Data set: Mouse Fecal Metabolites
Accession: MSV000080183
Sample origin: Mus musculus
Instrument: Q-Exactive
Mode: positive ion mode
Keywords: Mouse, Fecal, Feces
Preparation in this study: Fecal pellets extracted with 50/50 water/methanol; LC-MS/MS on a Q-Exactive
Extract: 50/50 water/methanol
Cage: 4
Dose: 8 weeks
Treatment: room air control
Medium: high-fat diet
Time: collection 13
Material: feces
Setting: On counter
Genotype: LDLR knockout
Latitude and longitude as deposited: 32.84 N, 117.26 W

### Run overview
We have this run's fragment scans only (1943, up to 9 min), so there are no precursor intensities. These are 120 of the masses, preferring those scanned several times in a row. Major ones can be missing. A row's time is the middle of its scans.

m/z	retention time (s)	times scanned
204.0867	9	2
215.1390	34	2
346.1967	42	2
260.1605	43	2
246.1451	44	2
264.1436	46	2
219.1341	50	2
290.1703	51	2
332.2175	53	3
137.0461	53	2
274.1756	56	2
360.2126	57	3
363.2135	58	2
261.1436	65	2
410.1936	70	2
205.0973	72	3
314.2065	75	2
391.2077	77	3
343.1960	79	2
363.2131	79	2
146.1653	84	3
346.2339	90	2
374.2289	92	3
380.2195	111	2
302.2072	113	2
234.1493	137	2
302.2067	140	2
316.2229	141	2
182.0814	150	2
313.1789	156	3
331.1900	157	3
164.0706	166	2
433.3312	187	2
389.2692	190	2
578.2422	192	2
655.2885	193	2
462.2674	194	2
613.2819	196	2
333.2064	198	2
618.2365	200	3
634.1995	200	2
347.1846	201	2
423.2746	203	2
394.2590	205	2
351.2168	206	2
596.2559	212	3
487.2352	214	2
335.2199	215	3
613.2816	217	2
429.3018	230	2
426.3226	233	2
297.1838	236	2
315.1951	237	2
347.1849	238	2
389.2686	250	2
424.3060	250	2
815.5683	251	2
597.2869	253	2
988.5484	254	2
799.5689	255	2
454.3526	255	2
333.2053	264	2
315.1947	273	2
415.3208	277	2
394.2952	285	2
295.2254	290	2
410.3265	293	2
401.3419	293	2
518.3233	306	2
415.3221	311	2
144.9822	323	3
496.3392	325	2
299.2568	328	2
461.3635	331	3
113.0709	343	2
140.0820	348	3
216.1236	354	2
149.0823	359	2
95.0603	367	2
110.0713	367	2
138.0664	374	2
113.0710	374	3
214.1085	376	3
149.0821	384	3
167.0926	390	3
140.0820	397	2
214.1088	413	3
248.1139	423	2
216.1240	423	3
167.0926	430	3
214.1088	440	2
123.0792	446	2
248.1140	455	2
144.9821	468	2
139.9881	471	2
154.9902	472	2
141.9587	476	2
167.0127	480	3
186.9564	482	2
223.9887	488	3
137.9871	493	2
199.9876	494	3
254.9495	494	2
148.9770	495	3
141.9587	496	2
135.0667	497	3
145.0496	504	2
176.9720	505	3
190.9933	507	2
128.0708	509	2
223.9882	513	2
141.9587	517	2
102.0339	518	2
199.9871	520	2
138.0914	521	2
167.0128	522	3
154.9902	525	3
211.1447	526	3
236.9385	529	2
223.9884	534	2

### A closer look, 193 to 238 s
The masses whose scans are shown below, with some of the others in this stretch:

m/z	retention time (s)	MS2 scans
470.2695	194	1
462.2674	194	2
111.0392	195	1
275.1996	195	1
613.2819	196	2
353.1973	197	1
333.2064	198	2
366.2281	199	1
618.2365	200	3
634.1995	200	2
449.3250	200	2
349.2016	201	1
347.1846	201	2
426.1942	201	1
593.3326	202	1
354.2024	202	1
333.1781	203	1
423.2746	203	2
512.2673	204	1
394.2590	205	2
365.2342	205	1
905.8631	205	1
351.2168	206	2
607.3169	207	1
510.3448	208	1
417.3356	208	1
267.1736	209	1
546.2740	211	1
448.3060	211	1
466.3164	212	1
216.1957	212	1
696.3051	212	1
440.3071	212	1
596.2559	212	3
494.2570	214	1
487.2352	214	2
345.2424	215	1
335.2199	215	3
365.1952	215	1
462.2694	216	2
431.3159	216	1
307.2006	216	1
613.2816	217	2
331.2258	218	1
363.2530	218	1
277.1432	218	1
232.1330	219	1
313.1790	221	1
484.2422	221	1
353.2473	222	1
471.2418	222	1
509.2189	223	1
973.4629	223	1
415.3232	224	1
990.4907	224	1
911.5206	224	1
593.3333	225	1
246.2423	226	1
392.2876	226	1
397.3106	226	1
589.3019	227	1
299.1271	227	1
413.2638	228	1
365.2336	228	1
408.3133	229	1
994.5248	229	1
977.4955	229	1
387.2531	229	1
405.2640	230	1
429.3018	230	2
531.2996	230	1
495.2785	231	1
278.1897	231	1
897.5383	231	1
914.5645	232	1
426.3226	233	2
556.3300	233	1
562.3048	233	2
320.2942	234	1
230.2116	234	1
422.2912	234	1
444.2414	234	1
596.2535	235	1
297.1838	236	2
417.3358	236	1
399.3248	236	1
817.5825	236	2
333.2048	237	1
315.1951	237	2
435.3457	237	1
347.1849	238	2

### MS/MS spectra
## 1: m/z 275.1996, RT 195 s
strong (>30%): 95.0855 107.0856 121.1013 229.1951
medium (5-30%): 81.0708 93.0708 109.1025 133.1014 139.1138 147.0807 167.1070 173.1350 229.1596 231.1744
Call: Ion formula C18H27O2+; adduct and structure open.
Peak assignments:
  81.0708: C6H9+
  93.0708: C7H9+
  95.0855: C7H11+
  107.0856: C8H11+
  121.1013: C9H13+
  133.1014: C10H13+
  147.0807: C10H11O+
  167.1070: C10H15O2+
  229.1596: C16H21O+ loss of C2H6O
  229.1951: C17H25+ loss of CH2O2
  231.1744: C16H23O+ loss of C2H4O

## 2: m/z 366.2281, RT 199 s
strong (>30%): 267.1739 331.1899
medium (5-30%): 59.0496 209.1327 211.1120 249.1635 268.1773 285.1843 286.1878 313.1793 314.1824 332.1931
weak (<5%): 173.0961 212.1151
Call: Ion C20H32NO5+, likely [M+NH4]+ of C20H28O5; structure open. Likely class: Prenol lipids.
Peak assignments:
  59.0496: C3H7O+
  173.0961: C12H13O+
  249.1635: C19H21+
  267.1739: C19H23O+
  285.1843: C19H25O2+
  313.1793: C20H25O3+ loss of 2 H2O + NH3
  331.1899: C20H27O4+ loss of H2O + NH3

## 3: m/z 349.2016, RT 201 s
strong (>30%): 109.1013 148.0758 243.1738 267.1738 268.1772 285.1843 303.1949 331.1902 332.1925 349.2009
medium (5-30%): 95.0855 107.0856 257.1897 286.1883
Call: Ion C20H29O5+, likely [M+H]+ of C20H28O5; structure open.
Peak assignments:
  95.0855: C7H11+
  107.0856: C8H11+
  109.1013: C8H13+
  243.1738: C17H23O+
  257.1897: C18H25O+ loss of C2H4O4
  267.1738: C19H23O+
  285.1843: C19H25O2+ loss of CH2O2 + H2O
  303.1949: C19H27O3+ loss of CH2O2
  331.1902: C20H27O4+ loss of H2O
  349.2009: precursor

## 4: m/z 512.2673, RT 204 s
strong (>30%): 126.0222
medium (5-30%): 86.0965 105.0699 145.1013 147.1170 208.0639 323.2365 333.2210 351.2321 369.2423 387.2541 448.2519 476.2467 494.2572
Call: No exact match. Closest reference: taurohyocholic acid, CC(CCC(=O)NCCS(=O)(=O)O)C1CCC2C3C(O)C(O)C4CC(O)CCC4(C)C3CCC12C ([M+H-2H2O]+ 480.2778), shifted by +31.9898 (+O2). That gives C26H42NO7S+. The scaffold is a hypothesis.
Peak assignments:
  105.0699: C8H9+
  126.0222: C2H8NO3S+
  145.1013: C11H13+
  147.1170: C11H15+
  208.0639: C7H14NO4S+
  351.2321: C24H31O2+
  369.2423: C24H33O3+
  387.2541: C24H35O4+
  494.2572: C26H40NO6S+ loss of H2O

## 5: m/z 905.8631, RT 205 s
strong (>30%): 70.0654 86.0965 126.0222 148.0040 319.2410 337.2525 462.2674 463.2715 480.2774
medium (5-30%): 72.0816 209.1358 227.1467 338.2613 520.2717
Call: Small ions: 86.0965 C5H12N+, 72.0816 C4H10N+, 70.0654 C4H8N+. Commonly read as 86.0965 (leucine or isoleucine immonium), 70.0654 (proline immonium), though other structures fit. Formula: undetermined. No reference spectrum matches.

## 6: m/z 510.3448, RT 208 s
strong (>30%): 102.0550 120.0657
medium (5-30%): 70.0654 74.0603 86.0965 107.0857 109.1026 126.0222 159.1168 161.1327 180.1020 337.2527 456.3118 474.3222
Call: Ion C28H48NO7+, likely [M+H]+ of C28H47NO7; structure open.
Ranked candidates for C28H47NO7 [M+H]+:
  Thr-bMCA, CC(O)C(NC(=O)CCC(C)C1CCC2C3C(O)C(O)C4CC(O)CCC4(C)C3CCC12C)C(=O)O (in silico) 0.08
  Thr-CA, CC(O)C(NC(=O)CCC(C)C1CCC2C3C(O)CC4CC(O)CCC4(C)C3CC(O)C12C)C(=O)O 0.05
  not listed 0.87
Peak assignments:
  70.0654: C4H8N+
  74.0603: C3H8NO+
  86.0965: C5H12N+
  102.0550: C4H8NO2+
  107.0857: C8H11+
  120.0657: C4H10NO3+
  159.1168: C12H15+
  161.1327: C12H17+
  180.1020: C10H14NO2+
  456.3118: C28H42NO4+ loss of 3 H2O
  474.3222: C28H44NO5+ loss of 2 H2O

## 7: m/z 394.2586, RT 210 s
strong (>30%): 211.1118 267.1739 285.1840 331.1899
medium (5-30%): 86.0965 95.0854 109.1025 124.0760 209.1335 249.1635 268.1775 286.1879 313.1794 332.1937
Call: Ion formula C22H36NO5+; adduct and structure open.
Peak assignments:
  95.0854: C7H11+
  209.1335: C16H17+
  211.1118: C15H15O+
  249.1635: C19H21+
  267.1739: C19H23O+
  285.1840: C19H25O2+
  313.1794: C20H25O3+
  331.1899: C20H27O4+

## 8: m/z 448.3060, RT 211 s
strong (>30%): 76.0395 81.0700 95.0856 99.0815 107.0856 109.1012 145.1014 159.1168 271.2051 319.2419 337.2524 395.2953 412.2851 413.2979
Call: Ion formula C26H42NO5+; adduct and structure open. Likely class: Steroids and steroid derivatives.
Peak assignments:
  76.0395: C2H6NO2+
  81.0700: C6H9+
  95.0856: C7H11+
  107.0856: C8H11+
  109.1012: C8H13+
  145.1014: C11H13+
  159.1168: C12H15+
  271.2051: C19H27O+
  319.2419: C24H31+
  337.2524: C24H33O+
  412.2851: C26H38NO3+ loss of 2 H2O

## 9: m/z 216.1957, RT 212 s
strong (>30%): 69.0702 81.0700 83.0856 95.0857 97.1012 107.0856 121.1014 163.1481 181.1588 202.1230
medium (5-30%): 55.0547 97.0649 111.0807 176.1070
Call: Ion formula C12H26NO2+; adduct and structure open.
Peak assignments:
  55.0547: C4H7+
  69.0702: C5H9+
  81.0700: C6H9+
  83.0856: C6H11+
  95.0857: C7H11+
  97.0649: C6H9O+
  97.1012: C7H13+
  107.0856: C8H11+
  111.0807: C7H11O+
  121.1014: C9H13+
  163.1481: C12H19+ loss of 2 H2O + NH3
  181.1588: C12H21O+ loss of H2O + NH3

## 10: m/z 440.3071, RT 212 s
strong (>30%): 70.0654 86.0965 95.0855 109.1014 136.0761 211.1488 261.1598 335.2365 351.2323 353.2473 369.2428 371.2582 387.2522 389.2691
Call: Small ions: 136.0761 C8H10NO+, 109.1014 C8H13+, 95.0855 C7H11+, 86.0965 C5H12N+, 70.0654 C4H8N+. Commonly read as 136.0761 (tyrosine immonium), 86.0965 (leucine or isoleucine immonium), 70.0654 (proline immonium), though other structures fit. Formula: undetermined. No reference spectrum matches.

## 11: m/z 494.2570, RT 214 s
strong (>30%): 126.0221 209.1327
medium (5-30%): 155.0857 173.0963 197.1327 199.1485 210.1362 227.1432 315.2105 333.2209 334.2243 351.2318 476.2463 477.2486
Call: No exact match. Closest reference: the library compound, CC(CCC(=O)NCCS(=O)(=O)O)C1CCC2C3C=CC4CC(=O)CCC4(C)C3CC(O)C12C ([M+H]+ 496.2727), shifted by -2.0157 (-H2). Likely C26H39NO6S, observed as [M+H]+. Suggests two fewer hydrogens (one more ring or double bond). Treat the relationship as a lead only.
Peak assignments:
  126.0221: C2H8NO3S+
  155.0857: C12H11+
  173.0963: C12H13O+
  197.1327: C15H17+
  199.1485: C15H19+
  209.1327: C16H17+
  227.1432: C16H19O+
  315.2105: C24H27+
  333.2209: C24H29O+
  351.2318: C24H31O2+
  476.2463: C26H38NO5S+ loss of H2O

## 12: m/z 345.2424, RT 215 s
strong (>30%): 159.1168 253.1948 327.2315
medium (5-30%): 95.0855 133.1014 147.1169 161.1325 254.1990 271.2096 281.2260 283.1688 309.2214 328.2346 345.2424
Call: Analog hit: a known compound | CC1(C(=O)O)CCCC2(C)C1CCC13CC(CCC21)C1(CO)OC31 | [M+H-H2O]+ | delta +28.0313 | +C2H4. That gives C22H33O3+. The scaffold is a hypothesis.
Peak assignments:
  95.0855: C7H11+
  133.1014: C10H13+
  147.1169: C11H15+
  159.1168: C12H15+
  161.1325: C12H17+
  253.1948: C19H25+ loss of C3H8O3
  281.2260: C21H29+ loss of CH2O2 + H2O
  309.2214: C22H29O+ loss of 2 H2O
  327.2315: C22H31O2+ loss of H2O
  345.2424: precursor

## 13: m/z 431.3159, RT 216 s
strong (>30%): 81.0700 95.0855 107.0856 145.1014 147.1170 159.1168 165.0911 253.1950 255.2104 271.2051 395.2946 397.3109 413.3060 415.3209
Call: Ion formula probably C27H43O4+.
Peak assignments:
  81.0700: C6H9+
  95.0855: C7H11+
  107.0856: C8H11+
  145.1014: C11H13+
  147.1170: C11H15+
  159.1168: C12H15+
  165.0911: C10H13O2+
  253.1950: C19H25+
  255.2104: C19H27+
  271.2051: C19H27O+
  395.2946: C27H39O2+ loss of 2 H2O
  413.3060: C27H41O3+ loss of H2O

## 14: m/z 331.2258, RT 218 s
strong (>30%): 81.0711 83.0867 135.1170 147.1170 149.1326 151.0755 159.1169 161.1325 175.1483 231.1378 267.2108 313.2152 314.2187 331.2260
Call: Ion formula C21H31O3+; adduct and structure open.
Peak assignments:
  135.1170: C10H15+
  147.1170: C11H15+
  149.1326: C11H17+
  151.0755: C9H11O2+
  159.1169: C12H15+
  161.1325: C12H17+
  175.1483: C13H19+
  231.1378: C15H19O2+
  267.2108: C20H27+ loss of CH2O2 + H2O
  313.2152: C21H29O2+ loss of H2O
  331.2260: precursor

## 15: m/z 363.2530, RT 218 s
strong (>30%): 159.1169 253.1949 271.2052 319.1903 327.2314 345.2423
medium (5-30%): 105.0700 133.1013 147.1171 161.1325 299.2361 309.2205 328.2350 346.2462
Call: Ion formula C22H35O4+; adduct and structure open. Likely class: Steroids and steroid derivatives.
Peak assignments:
  105.0700: C8H9+
  133.1013: C10H13+
  147.1171: C11H15+
  159.1169: C12H15+
  161.1325: C12H17+
  253.1949: C19H25+
  271.2052: C19H27O+ loss of C3H8O3
  299.2361: C21H31O+ loss of CH2O2 + H2O
  309.2205: C22H29O+ loss of 3 H2O
  319.1903: C19H27O4+ loss of C3H8
  327.2314: C22H31O2+ loss of 2 H2O
  345.2423: C22H33O3+ loss of H2O

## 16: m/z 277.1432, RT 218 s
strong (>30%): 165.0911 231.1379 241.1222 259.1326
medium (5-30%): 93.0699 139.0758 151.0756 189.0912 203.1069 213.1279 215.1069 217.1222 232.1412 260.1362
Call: Ion C16H21O4+, likely [M+H]+ of C16H20O4; structure open.
Ranked candidates:
  CC1=C(C)C(=O)C(CCC2(C)CCC(=O)O2)=C(C)C1=O as [M+H]+ 0.21
  CC(=CCC1=C(C)C(=O)C(C)=C(C)C1=O)CCC(=O)O as [M+H]+ 0.16
  Tocopheronic acid, CC1=C(C)C(=O)C(CCC(C)(O)CCC(=O)O)=C(C)C1=O as [M+H-H2O]+ 0.07
  not listed 0.56
Peak assignments:
  93.0699: C7H9+
  139.0758: C8H11O2+
  151.0756: C9H11O2+
  165.0911: C10H13O2+
  189.0912: C12H13O2+ loss of C4H8O2
  203.1069: C13H15O2+ loss of C3H6O2
  213.1279: C15H17O+ loss of CH2O2 + H2O
  215.1069: C14H15O2+ loss of C2H6O2
  217.1222: C14H17O2+ loss of C2H4O2
  231.1379: C15H19O2+ loss of CH2O2
  241.1222: C16H17O2+ loss of 2 H2O
  259.1326: C16H19O3+ loss of H2O

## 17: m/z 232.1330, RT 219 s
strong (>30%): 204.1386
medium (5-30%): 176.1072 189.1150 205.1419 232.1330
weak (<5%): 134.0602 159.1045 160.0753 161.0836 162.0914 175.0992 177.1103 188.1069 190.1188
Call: Ion formula C14H18NO2+; adduct and structure open.
Peak assignments:
  176.1072: C11H14NO+ loss of C3H4O
  204.1386: C13H18NO+ loss of CO
  232.1330: precursor

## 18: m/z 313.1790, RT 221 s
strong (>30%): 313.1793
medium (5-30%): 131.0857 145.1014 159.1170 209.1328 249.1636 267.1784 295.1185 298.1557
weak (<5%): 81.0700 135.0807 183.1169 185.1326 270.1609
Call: Ion formula C20H25O3+; adduct and structure open.
Peak assignments:
  81.0700: C6H9+
  131.0857: C10H11+
  135.0807: C9H11O+
  145.1014: C11H13+
  159.1170: C12H15+
  183.1169: C14H15+
  185.1326: C14H17+
  209.1328: C16H17+
  249.1636: C19H21+ loss of CH2O2 + H2O
  270.1609: C18H22O2+•
  298.1557: C19H22O3+•
  313.1793: precursor

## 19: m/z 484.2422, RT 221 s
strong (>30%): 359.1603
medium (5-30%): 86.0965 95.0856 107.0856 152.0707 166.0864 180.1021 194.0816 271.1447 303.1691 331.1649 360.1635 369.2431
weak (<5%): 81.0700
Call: Ion C26H34N3O6+, likely [M+H]+ of C26H33N3O6; structure open. Likely class: Tetrapyrroles and derivatives.
Peak assignments:
  81.0700: C6H9+
  86.0965: C5H12N+
  95.0856: C7H11+
  107.0856: C8H11+
  152.0707: C8H10NO2+
  166.0864: C9H12NO2+
  180.1021: C10H14NO2+
  194.0816: C10H12NO3+
  271.1447: C16H19N2O2+
  303.1691: C17H23N2O3+
  331.1649: C18H23N2O4+
  359.1603: C19H23N2O5+
  369.2431: C24H33O3+

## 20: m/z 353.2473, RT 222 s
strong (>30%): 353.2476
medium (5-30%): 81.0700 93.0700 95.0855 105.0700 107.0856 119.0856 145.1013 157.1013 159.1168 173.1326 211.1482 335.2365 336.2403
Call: Ion formula probably C24H33O2+. May be an in-source fragment.
Peak assignments:
  81.0700: C6H9+
  93.0700: C7H9+
  95.0855: C7H11+
  105.0700: C8H9+
  107.0856: C8H11+
  119.0856: C9H11+
  145.1013: C11H13+
  157.1013: C12H13+
  159.1168: C12H15+
  173.1326: C13H17+
  211.1482: C16H19+
  335.2365: C24H31O+ loss of H2O
  353.2476: precursor

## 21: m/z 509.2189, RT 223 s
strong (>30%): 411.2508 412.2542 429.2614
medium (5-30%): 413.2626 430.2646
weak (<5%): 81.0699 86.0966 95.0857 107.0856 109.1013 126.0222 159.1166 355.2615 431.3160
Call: Ion C24H38NaO8S+, likely [M+Na]+ of C24H38O8S; structure open. Likely class: Steroids and steroid derivatives.
Ranked candidates for C24H38O8S [M+Na]+:
  CC(CCC(=O)O)C1CCC2C3C(O)CC4CC(OS(=O)(=O)O)CCC4(C)C3CC(=O)C12C (in silico) 0.13
  CC(CCC(=O)O)C1CCC2C3C(OS(=O)(=O)O)CC4CC(=O)CCC4(C)C3CC(O)C12C 0.13
  CC(CCC(=O)O)C1CCC2C3C(=O)CC4CC(O)CCC4(C)C3CC(OS(=O)(=O)O)C12C (in silico) 0.03
  not listed 0.71
Peak assignments:
  411.2508: C24H36NaO4+ loss of H2O4S
  429.2614: C24H38NaO5+ loss of SO3

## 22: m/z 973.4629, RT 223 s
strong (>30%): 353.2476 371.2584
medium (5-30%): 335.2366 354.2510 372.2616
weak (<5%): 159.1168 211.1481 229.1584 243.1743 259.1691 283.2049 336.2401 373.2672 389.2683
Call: Ion formula C48H77O16S2+; adduct and structure open. Likely class: Steroids and steroid derivatives. Another ion of the same compound would help confirm this.
Peak assignments:
  335.2366: C24H31O+
  353.2476: C24H33O2+
  371.2584: C24H35O3+
  389.2683: C24H37O4+

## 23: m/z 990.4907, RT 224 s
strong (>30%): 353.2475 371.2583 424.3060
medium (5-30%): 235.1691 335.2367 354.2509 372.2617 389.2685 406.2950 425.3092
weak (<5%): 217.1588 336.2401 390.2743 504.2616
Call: Ion formula C48H80NO16S2+; adduct and structure open. Likely class: Steroids and steroid derivatives. Another ion of the same compound would help confirm this.
Peak assignments:
  235.1691: C15H23O2+
  335.2367: C24H31O+
  353.2475: C24H33O2+
  371.2583: C24H35O3+
  389.2685: C24H37O4+
  406.2950: C24H40NO4+

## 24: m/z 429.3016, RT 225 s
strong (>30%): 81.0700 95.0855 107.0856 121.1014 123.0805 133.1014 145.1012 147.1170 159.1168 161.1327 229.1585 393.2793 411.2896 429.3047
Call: Level 3: related to the [M+H-2H2O]+ ion of 3-Dehydrocholic acid, CC(CCC(=O)O)C1CCC2C3C(O)CC4CC(=O)CCC4(C)C3CC(O)C12C, with +C3H6O (+58.0419 Da). That gives C27H41O4+. The formula is firmer than the structure.
Peak assignments:
  95.0855: C7H11+
  107.0856: C8H11+
  121.1014: C9H13+
  123.0805: C8H11O+
  133.1014: C10H13+
  145.1012: C11H13+
  147.1170: C11H15+
  159.1168: C12H15+
  161.1327: C12H17+
  229.1585: C16H21O+
  393.2793: C27H37O2+ loss of 2 H2O
  411.2896: C27H39O3+ loss of H2O
  429.3047: precursor

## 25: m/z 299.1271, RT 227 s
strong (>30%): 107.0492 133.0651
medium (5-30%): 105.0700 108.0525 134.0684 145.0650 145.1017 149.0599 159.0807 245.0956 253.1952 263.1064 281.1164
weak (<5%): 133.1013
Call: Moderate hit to Enterolactone, O=C1OCC(Cc2cccc(O)c2)C1Cc1cccc(O)c1; C18H18O4 as [M+H]+. The formula is firmer than the structure. Class: Lignans, neolignans and related compounds / Furanoid lignans.
Peak assignments:
  105.0700: C8H9+
  107.0492: C7H7O+
  133.0651: C9H9O+
  145.0650: C10H9O+
  149.0599: C9H9O2+
  159.0807: C11H11O+
  245.0956: C18H13O+ loss of 3 H2O
  263.1064: C18H15O2+ loss of 2 H2O
  281.1164: C18H17O3+ loss of H2O

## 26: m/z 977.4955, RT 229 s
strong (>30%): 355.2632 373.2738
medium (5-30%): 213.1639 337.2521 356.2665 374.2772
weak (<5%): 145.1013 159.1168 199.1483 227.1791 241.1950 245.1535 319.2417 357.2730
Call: Ion formula C48H81O16S2+; adduct and structure open. Likely class: Steroids and steroid derivatives.
Ranked candidates for C24H40O8S [2M+H]+:
  Cholic acid 3-sulfate, CC(CCC(=O)O)C1CCC2C3C(O)CC4CC(OS(=O)(=O)O)CCC4(C)C3CC(O)C12C 0.13
  not listed 0.87
Peak assignments:
  213.1639: C16H21+
  337.2521: C24H33O+
  355.2632: C24H35O2+
  373.2738: C24H37O3+

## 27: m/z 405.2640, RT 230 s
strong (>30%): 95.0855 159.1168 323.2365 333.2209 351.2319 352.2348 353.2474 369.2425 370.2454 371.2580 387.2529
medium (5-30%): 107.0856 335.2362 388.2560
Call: Ion formula C24H37O5+; adduct and structure open. Likely class: Steroids and steroid derivatives.
Ranked candidates:
  7beta-hydroxy-3,12-dioxo-5beta-cholan-24-oate, CC(CCC(=O)O)C1CCC2C3C(O)CC4CC(=O)CCC4(C)C3CC(=O)C12C as [M+H]+ 0.12
  CC(CCC(=O)O)C1CCC2C3C(O)CC4CC(O)CCC4(C)C3C(O)C(=O)C12C as [M+H-H2O]+ 0.03
  not listed 0.85
Peak assignments:
  95.0855: C7H11+
  107.0856: C8H11+
  159.1168: C12H15+
  323.2365: C23H31O+
  333.2209: C24H29O+
  351.2319: C24H31O2+ loss of 3 H2O
  369.2425: C24H33O3+ loss of 2 H2O
  387.2529: C24H35O4+ loss of H2O

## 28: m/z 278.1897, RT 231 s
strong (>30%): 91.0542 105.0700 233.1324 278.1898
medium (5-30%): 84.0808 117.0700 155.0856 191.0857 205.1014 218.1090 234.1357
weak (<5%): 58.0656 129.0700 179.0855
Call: Level 2: Amitriptyline | C20H23N | [M+H]+ | CN(C)CCC=C1c2ccccc2CCc2ccccc21. Belongs to Benzenoids / Dibenzocycloheptenes.
Peak assignments:
  58.0656: C3H8N+ dimethyliminium
  84.0808: C5H10N+
  91.0542: C7H7+ benzyl/tropylium
  105.0700: C8H9+
  117.0700: C9H9+
  129.0700: C10H9+
  155.0856: C12H11+
  179.0855: C14H11+ loss of C6H13N
  191.0857: C15H11+ loss of C5H13N
  205.1014: C16H13+ loss of C4H11N
  218.1090: C17H14+•
  233.1324: C18H17+ loss of C2H7N
  278.1898: precursor

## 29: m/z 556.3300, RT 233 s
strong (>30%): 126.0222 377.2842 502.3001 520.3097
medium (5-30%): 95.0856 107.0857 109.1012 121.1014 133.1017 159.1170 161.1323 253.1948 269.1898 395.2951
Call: Ion C29H50NO7S+, likely [M+H]+ of C29H49NO7S; structure open. Likely class: Steroids and steroid derivatives.
Peak assignments:
  95.0856: C7H11+
  107.0857: C8H11+
  109.1012: C8H13+
  121.1014: C9H13+
  126.0222: C2H8NO3S+
  133.1017: C10H13+
  159.1170: C12H15+
  161.1323: C12H17+
  253.1948: C19H25+
  269.1898: C19H25O+
  377.2842: C27H37O+
  395.2951: C27H39O2+
  502.3001: C29H44NO4S+ loss of 3 H2O
  520.3097: C29H46NO5S+ loss of 2 H2O

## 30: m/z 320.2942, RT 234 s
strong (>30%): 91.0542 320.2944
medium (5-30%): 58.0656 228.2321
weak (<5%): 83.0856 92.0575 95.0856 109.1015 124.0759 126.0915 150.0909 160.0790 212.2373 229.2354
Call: Ion C21H38NO+, likely [M]+ of C21H38NO; structure open. Likely class: Benzene and substituted derivatives.
Ranked candidates for C21H38NO [M]+:
  benzyl-(12-hydroxydodecyl)-dimethylazanium, C[N+](C)(CCCCCCCCCCCCO)Cc1ccccc1 0.49
  benzyl-(11-hydroxydodecyl)-dimethylazanium, CC(O)CCCCCCCCCC[N+](C)(C)Cc1ccccc1 0.08
  benzyl-(2-hydroxydodecyl)-dimethylazanium, CCCCCCCCCCC(O)C[N+](C)(C)Cc1ccccc1 0.05
  not listed 0.38
Peak assignments:
  58.0656: C3H8N+
  91.0542: C7H7+
  124.0759: C7H10NO+
  228.2321: C14H30NO+ loss of C7H8
  320.2944: precursor

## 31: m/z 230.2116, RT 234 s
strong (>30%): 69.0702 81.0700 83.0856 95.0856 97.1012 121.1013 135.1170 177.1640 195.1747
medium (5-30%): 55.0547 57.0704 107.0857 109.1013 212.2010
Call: Ion formula C13H28NO2+; adduct and structure open. Likely class: Fatty Acyls.
Peak assignments:
  55.0547: C4H7+
  57.0704: C4H9+
  69.0702: C5H9+
  81.0700: C6H9+
  83.0856: C6H11+
  95.0856: C7H11+
  97.1012: C7H13+
  107.0857: C8H11+
  109.1013: C8H13+
  121.1013: C9H13+
  135.1170: C10H15+
  177.1640: C13H21+ loss of 2 H2O + NH3
  195.1747: C13H23O+ loss of H2O + NH3
  212.2010: C13H26NO+ loss of H2O

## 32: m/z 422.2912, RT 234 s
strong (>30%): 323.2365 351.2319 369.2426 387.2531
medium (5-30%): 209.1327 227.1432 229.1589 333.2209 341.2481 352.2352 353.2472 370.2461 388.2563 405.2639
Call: [M+NH4]+ of C24H36O5; a weak lead is 3a-7,12-diketo-cholanic-acid, CC(CCC(=O)O)C1CCC2C3C(=O)CC4CC(O)CCC4(C)C3CC(=O)C12C or something close to it. Likely class: Steroids and steroid derivatives.
Ranked candidates for C24H36O5 [M+NH4]+:
  3a-7,12-diketo-cholanic-acid, CC(CCC(=O)O)C1CCC2C3C(=O)CC4CC(O)CCC4(C)C3CC(=O)C12C 0.34
  3alpha-Hydroxy-1,7-dioxo-5beta-cholan-24-oic Acid, CC(CCC(=O)O)C1CCC2C3C(=O)CC4CC(O)CC(=O)C4(C)C3CCC12C 0.05
  CC(CCC(=O)O)C1CCC2C3CC(=O)C4CC(=O)CCC4(C)C3CC(O)C12C 0.03
  not listed 0.58
Peak assignments:
  209.1327: C16H17+
  227.1432: C16H19O+
  229.1589: C16H21O+
  323.2365: C23H31O+
  333.2209: C24H29O+
  341.2481: C23H33O2+
  351.2319: C24H31O2+
  369.2426: C24H33O3+ loss of 2 H2O + NH3
  387.2531: C24H35O4+ loss of H2O + NH3
  405.2639: C24H37O5+ loss of NH3

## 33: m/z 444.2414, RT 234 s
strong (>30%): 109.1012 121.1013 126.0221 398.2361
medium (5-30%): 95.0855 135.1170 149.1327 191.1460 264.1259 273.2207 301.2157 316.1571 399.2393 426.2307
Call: Ion C22H38NO6S+, likely [M+H]+ of C22H37NO6S; structure open. Likely class: Prenol lipids.
Peak assignments:
  95.0855: C7H11+
  109.1012: C8H13+
  121.1013: C9H13+
  126.0221: C2H8NO3S+
  135.1170: C10H15+
  149.1327: C11H17+
  191.1460: C10H23OS+
  264.1259: C11H22NO4S+
  273.2207: C19H29O+
  301.2157: C20H29O2+
  316.1571: C15H26NO4S+
  398.2361: C21H36NO4S+ loss of CH2O2
  426.2307: C22H36NO5S+ loss of H2O

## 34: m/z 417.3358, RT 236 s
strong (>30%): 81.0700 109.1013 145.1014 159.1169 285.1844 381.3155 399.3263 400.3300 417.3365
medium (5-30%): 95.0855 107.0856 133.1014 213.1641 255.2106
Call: Ion formula C27H45O3+; adduct and structure open. Likely class: Steroids and steroid derivatives.
Peak assignments:
  81.0700: C6H9+
  95.0855: C7H11+
  107.0856: C8H11+
  109.1013: C8H13+
  133.1014: C10H13+
  145.1014: C11H13+
  159.1169: C12H15+
  213.1641: C16H21+
  255.2106: C19H27+
  381.3155: C27H41O+ loss of 2 H2O
  399.3263: C27H43O2+ loss of H2O
  417.3365: precursor

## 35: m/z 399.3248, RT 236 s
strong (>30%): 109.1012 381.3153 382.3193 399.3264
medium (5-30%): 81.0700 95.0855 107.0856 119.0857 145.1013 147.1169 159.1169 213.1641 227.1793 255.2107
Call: Ion formula C27H43O2+; adduct and structure open. Likely class: Steroids and steroid derivatives.
Peak assignments:
  81.0700: C6H9+
  95.0855: C7H11+
  107.0856: C8H11+
  109.1012: C8H13+
  119.0857: C9H11+
  145.1013: C11H13+
  147.1169: C11H15+
  159.1169: C12H15+
  213.1641: C16H21+
  227.1793: C17H23+
  255.2107: C19H27+
  381.3153: C27H41O+ loss of H2O
  399.3264: precursor

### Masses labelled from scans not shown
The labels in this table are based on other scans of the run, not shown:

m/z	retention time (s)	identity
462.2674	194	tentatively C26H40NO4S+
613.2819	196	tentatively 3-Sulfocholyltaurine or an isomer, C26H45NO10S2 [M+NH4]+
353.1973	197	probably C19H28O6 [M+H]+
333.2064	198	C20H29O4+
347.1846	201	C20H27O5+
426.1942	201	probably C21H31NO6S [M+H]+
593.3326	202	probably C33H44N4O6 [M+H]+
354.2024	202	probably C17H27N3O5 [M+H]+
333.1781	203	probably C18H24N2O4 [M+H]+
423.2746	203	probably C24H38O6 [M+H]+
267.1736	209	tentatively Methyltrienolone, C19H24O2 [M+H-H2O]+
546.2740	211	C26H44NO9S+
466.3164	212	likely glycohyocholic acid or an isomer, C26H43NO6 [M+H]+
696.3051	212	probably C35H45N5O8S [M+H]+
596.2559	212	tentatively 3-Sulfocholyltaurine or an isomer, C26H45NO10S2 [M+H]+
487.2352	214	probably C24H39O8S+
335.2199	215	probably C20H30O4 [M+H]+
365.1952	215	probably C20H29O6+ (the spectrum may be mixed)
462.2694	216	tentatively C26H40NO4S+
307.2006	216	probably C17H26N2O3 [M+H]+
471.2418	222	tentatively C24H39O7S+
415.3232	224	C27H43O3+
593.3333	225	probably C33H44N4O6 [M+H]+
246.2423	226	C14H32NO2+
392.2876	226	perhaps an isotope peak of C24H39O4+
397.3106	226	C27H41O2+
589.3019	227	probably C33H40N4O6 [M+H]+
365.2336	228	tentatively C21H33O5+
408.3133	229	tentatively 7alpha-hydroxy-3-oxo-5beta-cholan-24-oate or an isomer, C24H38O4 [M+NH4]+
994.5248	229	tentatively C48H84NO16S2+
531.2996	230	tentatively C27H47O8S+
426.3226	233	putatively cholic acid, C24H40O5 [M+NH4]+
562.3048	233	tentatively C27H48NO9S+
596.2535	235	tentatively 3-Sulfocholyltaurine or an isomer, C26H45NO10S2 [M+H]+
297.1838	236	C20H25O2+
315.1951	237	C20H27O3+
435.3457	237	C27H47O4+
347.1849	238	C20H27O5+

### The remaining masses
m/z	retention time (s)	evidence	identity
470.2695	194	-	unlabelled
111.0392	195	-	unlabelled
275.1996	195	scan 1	C18H27O2+
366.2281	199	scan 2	probably C20H28O5 [M+NH4]+
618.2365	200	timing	probably [M+Na]+ of the molecule that gives 613.2819 (tentatively 3-Sulfocholyltaurine or an isomer)
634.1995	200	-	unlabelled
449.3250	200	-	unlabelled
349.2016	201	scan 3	probably C20H28O5 [M+H]+
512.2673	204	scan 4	C26H42NO7S+
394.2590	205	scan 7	C22H36NO5+
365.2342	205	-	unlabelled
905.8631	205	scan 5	unlabelled
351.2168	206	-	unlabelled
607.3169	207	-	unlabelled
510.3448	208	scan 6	probably C28H47NO7 [M+H]+
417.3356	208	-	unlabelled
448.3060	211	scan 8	C26H42NO5+
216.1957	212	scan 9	C12H26NO2+
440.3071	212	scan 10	unlabelled
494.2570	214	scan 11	probably C26H39NO6S [M+H]+
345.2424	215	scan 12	C22H33O3+
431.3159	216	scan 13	tentatively C27H43O4+
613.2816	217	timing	probably [M+NH4]+ of the molecule that gives 596.2559 (tentatively 3-Sulfocholyltaurine or an isomer)
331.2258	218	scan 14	C21H31O3+
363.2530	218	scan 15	C22H35O4+
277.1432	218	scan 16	probably C16H20O4 [M+H]+
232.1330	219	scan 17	C14H18NO2+
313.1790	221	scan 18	C20H25O3+
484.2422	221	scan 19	probably C26H33N3O6 [M+H]+
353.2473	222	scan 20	tentatively C24H33O2+
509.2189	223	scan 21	probably C24H38O8S [M+Na]+
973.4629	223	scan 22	probably C48H77O16S2+
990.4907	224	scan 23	probably C48H80NO16S2+
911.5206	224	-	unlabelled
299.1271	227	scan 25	tentatively Enterolactone or an isomer, C18H18O4 [M+H]+
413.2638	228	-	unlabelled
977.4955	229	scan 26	C48H81O16S2+
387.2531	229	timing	probably [M+H-H2O]+ of the molecule that gives 422.2912 (tentatively 3a-7,12-diketo-cholanic-acid or an isomer)
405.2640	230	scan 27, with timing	probably [M+H]+ of the molecule that gives 422.2912 (tentatively 3a-7,12-diketo-cholanic-acid or an isomer)
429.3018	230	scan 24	C27H41O4+
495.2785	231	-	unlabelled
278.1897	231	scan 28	putatively Amitriptyline, C20H23N [M+H]+
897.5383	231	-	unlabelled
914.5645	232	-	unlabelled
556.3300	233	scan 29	probably C29H49NO7S [M+H]+
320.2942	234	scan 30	probably C21H38NO [M]+
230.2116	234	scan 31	C13H28NO2+
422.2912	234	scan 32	tentatively 3a-7,12-diketo-cholanic-acid or an isomer, C24H36O5 [M+NH4]+
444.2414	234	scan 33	probably C22H37NO6S [M+H]+
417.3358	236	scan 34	C27H45O3+
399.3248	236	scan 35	C27H43O2+
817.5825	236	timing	probably [2M+H]+ of the molecule that gives 426.3226 (putatively cholic acid)
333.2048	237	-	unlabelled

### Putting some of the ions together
- At 196 s, 2 masses probably come from one molecule, tentatively 3-Sulfocholyltaurine or an isomer (C26H45NO10S2): 613.2819 [M+NH4]+ and 618.2365 [M+Na]+.
- At 212 s, 2 masses probably come from one molecule, tentatively 3-Sulfocholyltaurine or an isomer (C26H45NO10S2): 596.2559 [M+H]+ and 613.2816 [M+NH4]+.
- At 233 s, 2 masses probably come from one molecule, putatively cholic acid (C24H40O5): 426.3226 [M+NH4]+ and 817.5825 [2M+H]+.
- At 234 s, 3 masses probably come from one molecule, tentatively 3a-7,12-diketo-cholanic-acid or an isomer (C24H36O5): 422.2912 [M+NH4]+, 405.2640 [M+H]+ and 387.2531 [M+H-H2O]+.